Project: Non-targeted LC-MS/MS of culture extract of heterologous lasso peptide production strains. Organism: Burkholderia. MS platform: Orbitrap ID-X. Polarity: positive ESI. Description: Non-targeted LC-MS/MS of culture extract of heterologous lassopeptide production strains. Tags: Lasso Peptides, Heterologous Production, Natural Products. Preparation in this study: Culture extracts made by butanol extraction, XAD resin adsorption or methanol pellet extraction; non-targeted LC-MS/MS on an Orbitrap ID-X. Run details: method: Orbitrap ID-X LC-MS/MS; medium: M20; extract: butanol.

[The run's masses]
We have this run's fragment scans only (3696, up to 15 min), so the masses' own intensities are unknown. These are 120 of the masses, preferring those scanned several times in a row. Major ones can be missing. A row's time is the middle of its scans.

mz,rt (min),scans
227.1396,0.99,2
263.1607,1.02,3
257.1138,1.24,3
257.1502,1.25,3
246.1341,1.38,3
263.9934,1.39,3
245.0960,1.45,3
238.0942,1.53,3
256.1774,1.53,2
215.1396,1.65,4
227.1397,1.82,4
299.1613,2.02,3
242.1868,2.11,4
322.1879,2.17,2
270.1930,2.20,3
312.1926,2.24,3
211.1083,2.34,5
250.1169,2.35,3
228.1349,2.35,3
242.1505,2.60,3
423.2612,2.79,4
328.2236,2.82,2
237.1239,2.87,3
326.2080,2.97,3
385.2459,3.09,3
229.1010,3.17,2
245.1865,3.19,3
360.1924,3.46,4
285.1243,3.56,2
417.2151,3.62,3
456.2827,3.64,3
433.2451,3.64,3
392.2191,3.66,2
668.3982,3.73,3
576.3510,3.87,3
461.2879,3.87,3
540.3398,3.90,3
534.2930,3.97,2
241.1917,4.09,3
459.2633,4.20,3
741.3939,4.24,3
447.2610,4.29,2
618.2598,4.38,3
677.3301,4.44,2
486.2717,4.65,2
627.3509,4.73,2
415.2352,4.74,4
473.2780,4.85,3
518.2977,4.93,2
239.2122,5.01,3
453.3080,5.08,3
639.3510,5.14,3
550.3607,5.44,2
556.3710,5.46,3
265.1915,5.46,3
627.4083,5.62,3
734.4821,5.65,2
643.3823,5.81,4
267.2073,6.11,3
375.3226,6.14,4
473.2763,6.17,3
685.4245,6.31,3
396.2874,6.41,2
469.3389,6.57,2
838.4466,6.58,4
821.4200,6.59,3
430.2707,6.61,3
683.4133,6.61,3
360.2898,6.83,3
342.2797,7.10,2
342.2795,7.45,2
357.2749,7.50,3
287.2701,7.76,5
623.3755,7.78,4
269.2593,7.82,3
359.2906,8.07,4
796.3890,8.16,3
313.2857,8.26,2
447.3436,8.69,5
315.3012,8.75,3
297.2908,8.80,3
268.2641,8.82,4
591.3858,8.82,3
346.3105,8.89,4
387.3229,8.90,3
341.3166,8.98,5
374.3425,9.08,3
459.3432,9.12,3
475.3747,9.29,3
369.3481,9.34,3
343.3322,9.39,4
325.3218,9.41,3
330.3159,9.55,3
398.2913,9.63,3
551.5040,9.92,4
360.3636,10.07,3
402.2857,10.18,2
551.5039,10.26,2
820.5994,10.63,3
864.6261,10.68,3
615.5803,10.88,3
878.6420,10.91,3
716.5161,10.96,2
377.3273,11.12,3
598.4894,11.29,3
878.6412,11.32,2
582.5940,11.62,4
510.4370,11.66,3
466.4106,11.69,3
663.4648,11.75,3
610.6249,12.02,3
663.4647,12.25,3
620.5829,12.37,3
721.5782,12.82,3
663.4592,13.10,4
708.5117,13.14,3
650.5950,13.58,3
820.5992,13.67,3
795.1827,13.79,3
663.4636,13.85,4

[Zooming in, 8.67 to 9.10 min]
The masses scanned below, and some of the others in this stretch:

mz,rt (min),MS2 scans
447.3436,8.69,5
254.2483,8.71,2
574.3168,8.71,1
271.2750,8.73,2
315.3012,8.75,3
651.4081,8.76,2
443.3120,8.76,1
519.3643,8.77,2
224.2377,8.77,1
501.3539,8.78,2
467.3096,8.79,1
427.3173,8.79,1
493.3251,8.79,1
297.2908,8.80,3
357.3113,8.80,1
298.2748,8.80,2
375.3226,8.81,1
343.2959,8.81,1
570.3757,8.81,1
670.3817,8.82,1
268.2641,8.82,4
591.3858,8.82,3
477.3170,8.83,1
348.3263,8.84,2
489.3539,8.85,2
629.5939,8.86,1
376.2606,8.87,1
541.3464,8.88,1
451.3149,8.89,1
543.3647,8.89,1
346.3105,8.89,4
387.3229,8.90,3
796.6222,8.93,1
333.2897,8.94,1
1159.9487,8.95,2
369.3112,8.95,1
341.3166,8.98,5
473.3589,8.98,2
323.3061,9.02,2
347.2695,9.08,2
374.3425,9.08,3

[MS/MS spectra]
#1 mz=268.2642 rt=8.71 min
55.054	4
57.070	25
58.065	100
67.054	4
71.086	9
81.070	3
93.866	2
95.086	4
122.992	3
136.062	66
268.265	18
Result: C17H34NO+; most likely C17H33NO as [M+H]+. No structure assigned. (p = 0.78).
Peak formulas, by exact mass: 268.265 = precursor; 95.086 = C7H11+; 71.086 = C5H11+; 67.054 = C5H7+; 58.065 = C3H8N+; 57.070 = C4H9+
Structure candidates for C17H33NO [M+H]+, most likely first: CCCCCCCCCCCCCC(=O)NC1CC1 (in silico): 0.08; C=CN(C)C(=O)CCCCCCCCCCCCC (in silico): 0.03; none of these: 0.89

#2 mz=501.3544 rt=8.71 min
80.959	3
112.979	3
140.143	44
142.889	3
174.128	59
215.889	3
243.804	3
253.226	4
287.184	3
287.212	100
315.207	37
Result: Tentative composition C26H49N2O7+. Another ion of the same compound would help confirm this.

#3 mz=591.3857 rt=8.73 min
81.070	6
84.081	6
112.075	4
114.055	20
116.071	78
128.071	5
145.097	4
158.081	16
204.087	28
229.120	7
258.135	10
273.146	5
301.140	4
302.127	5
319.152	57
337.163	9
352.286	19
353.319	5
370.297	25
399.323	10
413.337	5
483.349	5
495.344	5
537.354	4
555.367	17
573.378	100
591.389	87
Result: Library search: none. No formula scored well. Low-mass fragments fit 158.081 C7H12NO3+, 128.071 C6H10NO2+, 116.071 C5H10NO2+, 114.055 C5H8NO2+, 84.081 C5H10N+, 81.070 C6H9+.

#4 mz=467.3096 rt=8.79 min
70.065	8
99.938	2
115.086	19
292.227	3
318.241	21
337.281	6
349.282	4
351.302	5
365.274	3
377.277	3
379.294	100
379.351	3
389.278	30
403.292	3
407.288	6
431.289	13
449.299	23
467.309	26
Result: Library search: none. Tentative formulas, best first: C21H39N8O4+, score 0.20. Neutral losses: H2O to 449.299, 2 H2O to 431.289. Low-mass fragments fit 115.086 C5H11N2O+, 70.065 C4H8N+.

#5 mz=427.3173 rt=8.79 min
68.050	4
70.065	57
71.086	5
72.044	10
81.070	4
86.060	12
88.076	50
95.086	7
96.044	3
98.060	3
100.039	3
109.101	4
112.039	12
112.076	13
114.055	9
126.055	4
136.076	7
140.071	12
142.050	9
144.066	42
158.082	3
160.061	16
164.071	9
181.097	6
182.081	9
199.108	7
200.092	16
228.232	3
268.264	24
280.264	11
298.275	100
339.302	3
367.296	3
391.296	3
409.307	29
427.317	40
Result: Tentative composition C23H43N2O5+. (p = 0.86).
Peak formulas, by exact mass: 427.317 = precursor; 409.307 = C23H41N2O4+ loss of H2O; 298.275 = C18H36NO2+; 280.264 = C18H34NO+; 268.264 = C17H34NO+; 200.092 = C9H14NO4+; 199.108 = C9H15N2O3+; 182.081 = C9H12NO3+; 181.097 = C9H13N2O2+; 164.071 = C9H10NO2+; 160.061 = C6H10NO4+; 144.066 = C6H10NO3+; 142.050 = C6H8NO3+; 140.071 = C7H10NO2+; 136.076 = C8H10NO+; 126.055 = C6H8NO2+; 114.055 = C5H8NO2+; 112.076 = C6H10NO+; 112.039 = C5H6NO2+; 109.101 = C8H13+; 95.086 = C7H11+; 88.076 = C4H10NO+; 86.060 = C4H8NO+; 81.070 = C6H9+; 72.044 = C3H6NO+; 71.086 = C5H11+; 70.065 = C4H8N+; 68.050 = C4H6N+

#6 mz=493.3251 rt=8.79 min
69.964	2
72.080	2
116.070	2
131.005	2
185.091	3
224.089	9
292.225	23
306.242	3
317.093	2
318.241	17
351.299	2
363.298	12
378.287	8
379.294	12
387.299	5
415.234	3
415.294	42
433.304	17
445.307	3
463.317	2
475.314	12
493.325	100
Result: C25H46N2NaO6+; most likely C25H46N2O6 as [M+Na]+. No structure assigned. (p = 0.72). Class: Organooxygen compounds.
Peak formulas, by exact mass: 493.325 = precursor; 475.314 = C25H44N2NaO5+ loss of H2O; 433.304 = C23H42N2NaO4+ loss of C2H4O2; 387.299 = C22H40N2NaO2+; 378.287 = C19H40NO6+; 363.298 = C20H40N2NaO2+; 318.241 = C18H33NNaO2+; 306.242 = C19H32NO2+; 292.225 = C16H31NNaO2+; 224.089 = C9H15NNaO4+; 185.091 = C8H13N2O3+; 116.070 = C5H10NO2+; 72.080 = C4H10N+

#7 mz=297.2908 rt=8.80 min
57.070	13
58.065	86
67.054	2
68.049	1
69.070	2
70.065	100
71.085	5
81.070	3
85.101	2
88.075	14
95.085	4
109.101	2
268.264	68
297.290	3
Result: Ion formula C18H37N2O+; adduct and structure open. (p = 1.00).
Peak formulas, by exact mass: 297.290 = precursor; 268.264 = C17H34NO+ loss of CH3N; 88.075 = C4H10NO+; 71.085 = C5H11+; 70.065 = C4H8N+; 58.065 = C3H8N+; 57.070 = C4H9+

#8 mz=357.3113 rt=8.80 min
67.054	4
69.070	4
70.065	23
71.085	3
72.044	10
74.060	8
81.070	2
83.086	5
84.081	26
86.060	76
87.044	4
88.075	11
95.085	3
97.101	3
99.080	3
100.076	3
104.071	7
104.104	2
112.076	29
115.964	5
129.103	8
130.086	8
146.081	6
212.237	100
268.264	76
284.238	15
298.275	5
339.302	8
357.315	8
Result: C20H41N2O3+; most likely C20H40N2O3 as [M+H]+. No structure assigned. (p = 0.75). Class: Carboxylic acids and derivatives.
Peak formulas, by exact mass: 357.315 = precursor; 339.302 = C20H39N2O2+ loss of H2O; 298.275 = C18H36NO2+ loss of C2H5NO; 268.264 = C17H34NO+ loss of C3H7NO2; 212.237 = C14H30N+; 146.081 = C6H12NO3+; 130.086 = C6H12NO2+; 129.103 = C6H13N2O+; 112.076 = C6H10NO+; 104.071 = C4H10NO2+; 88.075 = C4H10NO+; 87.044 = C4H7O2+; 86.060 = C4H8NO+; 84.081 = C5H10N+; 83.086 = C6H11+; 74.060 = C3H8NO+; 72.044 = C3H6NO+; 70.065 = C4H8N+; 69.070 = C5H9+

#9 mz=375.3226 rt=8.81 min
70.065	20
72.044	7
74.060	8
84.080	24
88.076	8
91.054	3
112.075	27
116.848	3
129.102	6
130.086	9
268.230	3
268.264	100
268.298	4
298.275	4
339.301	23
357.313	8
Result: Tentative composition C20H43N2O4+. (p = 0.82).
Peak formulas, by exact mass: 357.313 = C20H41N2O3+ loss of H2O; 339.301 = C20H39N2O2+ loss of 2 H2O; 268.264 = C17H34NO+; 130.086 = C6H12NO2+; 129.102 = C6H13N2O+; 112.075 = C6H10NO+; 88.076 = C4H10NO+; 84.080 = C5H10N+; 74.060 = C3H8NO+; 72.044 = C3H6NO+; 70.065 = C4H8N+

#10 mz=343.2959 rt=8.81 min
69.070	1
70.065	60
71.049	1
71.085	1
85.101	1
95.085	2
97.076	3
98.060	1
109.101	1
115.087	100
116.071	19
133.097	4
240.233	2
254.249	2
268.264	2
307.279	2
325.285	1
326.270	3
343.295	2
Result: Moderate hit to Ornithine-C14:0, CCCCCCCCCCCCCC(=O)NC(CCCN)C(=O)O; C19H38N2O3 as [M+H]+. The formula is firmer than the structure. The spectrum does not place double bonds or branches.
Peak formulas, by exact mass: 343.295 = precursor; 326.270 = C19H36NO3+ loss of NH3; 133.097 = C5H13N2O2+; 116.071 = C5H10NO2+; 115.087 = C5H11N2O+; 109.101 = C8H13+; 98.060 = C5H8NO+; 97.076 = C5H9N2+; 95.085 = C7H11+; 85.101 = C6H13+; 71.085 = C5H11+; 71.049 = C4H7O+; 70.065 = C4H8N+; 69.070 = C5H9+

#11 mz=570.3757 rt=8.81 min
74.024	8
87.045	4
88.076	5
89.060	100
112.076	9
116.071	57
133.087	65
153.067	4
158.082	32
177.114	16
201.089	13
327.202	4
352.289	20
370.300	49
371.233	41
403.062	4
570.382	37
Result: Tentative composition C29H52N3O8+. Another ion of the same compound would help confirm this. (p = 0.55).
Peak formulas, by exact mass: 570.382 = precursor; 116.071 = C5H10NO2+; 112.076 = C6H10NO+; 88.076 = C4H10NO+; 74.024 = C2H4NO2+

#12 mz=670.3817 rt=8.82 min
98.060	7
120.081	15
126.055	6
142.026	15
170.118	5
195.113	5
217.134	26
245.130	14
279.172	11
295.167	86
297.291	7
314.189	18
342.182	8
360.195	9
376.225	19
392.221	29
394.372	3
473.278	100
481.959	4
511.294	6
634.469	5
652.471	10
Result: C35H52N5O8+; most likely C35H51N5O8 as [M+H]+. No structure assigned. (p = 0.93). Class: Polypeptides.
Peak formulas, by exact mass: 511.294 = C33H39N2O3+; 392.221 = C25H30NO3+; 360.195 = C24H26NO2+; 342.182 = C19H24N3O3+; 314.189 = C20H26O3+•; 297.291 = C18H37N2O+; 295.167 = C15H23N2O4+; 279.172 = C18H21N3+•; 217.134 = C13H17N2O+; 195.113 = C10H15N2O2+; 170.118 = C9H16NO2+; 126.055 = C6H8NO2+; 120.081 = C8H10N+; 98.060 = C5H8NO+

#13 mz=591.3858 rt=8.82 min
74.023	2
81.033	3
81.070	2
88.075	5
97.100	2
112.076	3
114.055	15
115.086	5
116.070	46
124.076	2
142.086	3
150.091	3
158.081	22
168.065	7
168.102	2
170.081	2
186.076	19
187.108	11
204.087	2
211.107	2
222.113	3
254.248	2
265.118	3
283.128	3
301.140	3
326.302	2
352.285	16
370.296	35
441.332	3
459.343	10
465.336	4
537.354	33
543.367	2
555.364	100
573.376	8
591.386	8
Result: Tentative composition C29H60KO9+. Another ion of the same compound would help confirm this.

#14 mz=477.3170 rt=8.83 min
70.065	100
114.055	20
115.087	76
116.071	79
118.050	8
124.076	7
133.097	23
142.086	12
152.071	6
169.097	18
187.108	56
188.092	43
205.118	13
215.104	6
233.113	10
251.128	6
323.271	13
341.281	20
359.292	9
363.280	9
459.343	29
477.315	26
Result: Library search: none. Tentative formulas, best first: C23H45N2O8+, score 0.14. Low-mass fragments fit 169.097 C8H13N2O2+, 152.071 C8H10NO2+, 133.097 C5H13N2O2+, 124.076 C7H10NO+, 118.050 C4H8NO3+, 116.071 C5H10NO2+, 115.087 C5H11N2O+, 114.055 C5H8NO2+, 70.065 C4H8N+.

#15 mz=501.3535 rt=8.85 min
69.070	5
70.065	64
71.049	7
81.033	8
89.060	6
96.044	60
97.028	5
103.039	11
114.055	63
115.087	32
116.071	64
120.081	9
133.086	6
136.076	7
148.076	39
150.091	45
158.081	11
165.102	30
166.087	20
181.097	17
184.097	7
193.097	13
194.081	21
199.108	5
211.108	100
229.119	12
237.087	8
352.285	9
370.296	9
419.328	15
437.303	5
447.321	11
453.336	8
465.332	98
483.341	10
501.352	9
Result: Tentative composition C26H49N2O7+. Another ion of the same compound would help confirm this. (p = 0.85).
Peak formulas, by exact mass: 501.352 = precursor; 483.341 = C26H47N2O6+ loss of H2O; 465.332 = C26H45N2O5+ loss of 2 H2O; 447.321 = C26H43N2O4+ loss of 3 H2O; 419.328 = C25H43N2O3+; 370.296 = C21H40NO4+; 352.285 = C21H38NO3+; 237.087 = C11H13N2O4+; 229.119 = C10H17N2O4+; 211.108 = C10H15N2O3+; 199.108 = C9H15N2O3+; 194.081 = C10H12NO3+; 193.097 = C10H13N2O2+; 184.097 = C9H14NO3+; 181.097 = C9H13N2O2+; 166.087 = C9H12NO2+; 165.102 = C9H13N2O+; 158.081 = C7H12NO3+; 150.091 = C9H12NO+; 148.076 = C9H10NO+; 136.076 = C8H10NO+; 120.081 = C8H10N+; 116.071 = C5H10NO2+; 115.087 = C5H11N2O+; 114.055 = C5H8NO2+; 103.039 = C4H7O3+; 97.028 = C5H5O2+; 96.044 = C5H6NO+; 81.033 = C5H5O+; 71.049 = C4H7O+; 70.065 = C4H8N+; 69.070 = C5H9+

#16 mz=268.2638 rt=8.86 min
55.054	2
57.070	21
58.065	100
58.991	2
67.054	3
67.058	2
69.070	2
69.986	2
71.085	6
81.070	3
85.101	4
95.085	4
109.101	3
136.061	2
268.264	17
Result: Ion formula C17H34NO+; adduct and structure open. (p = 1.00).
Peak formulas, by exact mass: 268.264 = precursor; 95.085 = C7H11+; 71.085 = C5H11+; 58.065 = C3H8N+; 57.070 = C4H9+

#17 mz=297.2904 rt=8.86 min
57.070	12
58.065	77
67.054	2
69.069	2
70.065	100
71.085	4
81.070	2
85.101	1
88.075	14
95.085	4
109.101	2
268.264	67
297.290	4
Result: Ion formula C18H37N2O+; adduct and structure open. (p = 1.00).
Peak formulas, by exact mass: 297.290 = precursor; 268.264 = C17H34NO+ loss of CH3N; 88.075 = C4H10NO+; 71.085 = C5H11+; 70.065 = C4H8N+; 58.065 = C3H8N+; 57.070 = C4H9+

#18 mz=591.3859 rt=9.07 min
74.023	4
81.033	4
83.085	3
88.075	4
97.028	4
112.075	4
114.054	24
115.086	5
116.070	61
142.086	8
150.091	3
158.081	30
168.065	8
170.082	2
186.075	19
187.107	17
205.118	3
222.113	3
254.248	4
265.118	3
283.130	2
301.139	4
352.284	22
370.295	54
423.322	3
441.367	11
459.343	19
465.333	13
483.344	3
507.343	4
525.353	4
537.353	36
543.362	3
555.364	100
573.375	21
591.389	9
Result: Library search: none. Tentative formulas, best first: C29H55N2O10+, score 0.70. The first would be C29H54N2O10 as [M+H]+. If C29H55N2O10+: fragment formulas: 573.375 C29H53N2O9+, 555.364 C29H51N2O8+, 537.353 C29H49N2O7+, 507.343 C28H47N2O6+, 465.333 C26H45N2O5+, 459.343 C24H47N2O6+, 441.367 C25H49N2O4+, 370.295 C21H40NO4+, 352.284 C21H38NO3+, 301.139 C13H21N2O6+, 254.248 C16H32NO+, 187.107 C8H15N2O3+, 186.075 C8H12NO4+, 168.065 C8H10NO3+, 158.081 C7H12NO3+, 142.086 C7H12NO2+, 116.070 C5H10NO2+, 115.086 C5H11N2O+, 114.054 C5H8NO2+, 88.075 C4H10NO+, 81.033 C5H5O+. Neutral losses: H2O to 573.375, 2 H2O to 555.364, 3 H2O to 537.353, C5H8O4 to 459.343.

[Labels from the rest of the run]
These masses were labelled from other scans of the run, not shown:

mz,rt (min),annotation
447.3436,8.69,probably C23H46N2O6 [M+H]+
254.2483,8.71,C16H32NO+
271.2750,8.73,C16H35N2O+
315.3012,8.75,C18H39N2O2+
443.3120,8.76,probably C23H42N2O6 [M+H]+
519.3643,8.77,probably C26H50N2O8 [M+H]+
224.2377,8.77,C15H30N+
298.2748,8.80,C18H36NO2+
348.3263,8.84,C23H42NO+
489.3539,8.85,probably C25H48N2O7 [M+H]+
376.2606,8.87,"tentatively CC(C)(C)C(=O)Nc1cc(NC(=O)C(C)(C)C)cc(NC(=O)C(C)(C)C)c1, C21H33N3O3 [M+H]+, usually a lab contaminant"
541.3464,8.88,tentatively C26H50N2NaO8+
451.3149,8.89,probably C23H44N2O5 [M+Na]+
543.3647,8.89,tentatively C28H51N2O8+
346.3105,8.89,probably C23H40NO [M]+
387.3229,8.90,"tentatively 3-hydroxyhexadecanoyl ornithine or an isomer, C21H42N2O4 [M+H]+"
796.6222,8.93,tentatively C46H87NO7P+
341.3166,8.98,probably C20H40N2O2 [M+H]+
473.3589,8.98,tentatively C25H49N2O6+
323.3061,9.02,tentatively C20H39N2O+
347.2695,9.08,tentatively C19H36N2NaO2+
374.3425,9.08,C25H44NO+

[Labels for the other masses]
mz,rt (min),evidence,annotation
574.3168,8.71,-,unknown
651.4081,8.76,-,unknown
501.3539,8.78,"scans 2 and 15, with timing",probably [M+H-H2O]+ of the molecule that gives 519.3643 (C26H50N2O8)
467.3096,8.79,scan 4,unknown
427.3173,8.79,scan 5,tentatively C23H43N2O5+
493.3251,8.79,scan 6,probably C25H46N2O6 [M+Na]+
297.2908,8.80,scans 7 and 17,C18H37N2O+
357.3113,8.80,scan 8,probably C20H40N2O3 [M+H]+
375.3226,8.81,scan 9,tentatively C20H43N2O4+
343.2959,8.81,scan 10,"tentatively Ornithine-C14:0 or an isomer, C19H38N2O3 [M+H]+"
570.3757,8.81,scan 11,tentatively C29H52N3O8+
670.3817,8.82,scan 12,probably C35H51N5O8 [M+H]+
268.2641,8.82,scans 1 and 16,probably C17H33NO [M+H]+
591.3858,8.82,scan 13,tentatively C29H60KO9+
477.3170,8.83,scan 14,unknown
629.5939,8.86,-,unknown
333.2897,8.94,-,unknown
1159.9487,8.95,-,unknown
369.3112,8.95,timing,probably [M+H-H2O]+ of the molecule that gives 387.3229 (tentatively 3-hydroxyhexadecanoyl ornithine or an isomer)

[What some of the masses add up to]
- At 8.77 min, 2 masses probably come from one molecule, C26H50N2O8: 519.3643 [M+H]+ and 501.3539 [M+H-H2O]+.
- At 8.90 min, 2 masses probably come from one molecule, tentatively 3-hydroxyhexadecanoyl ornithine or an isomer (C21H42N2O4): 387.3229 [M+H]+ and 369.3112 [M+H-H2O]+.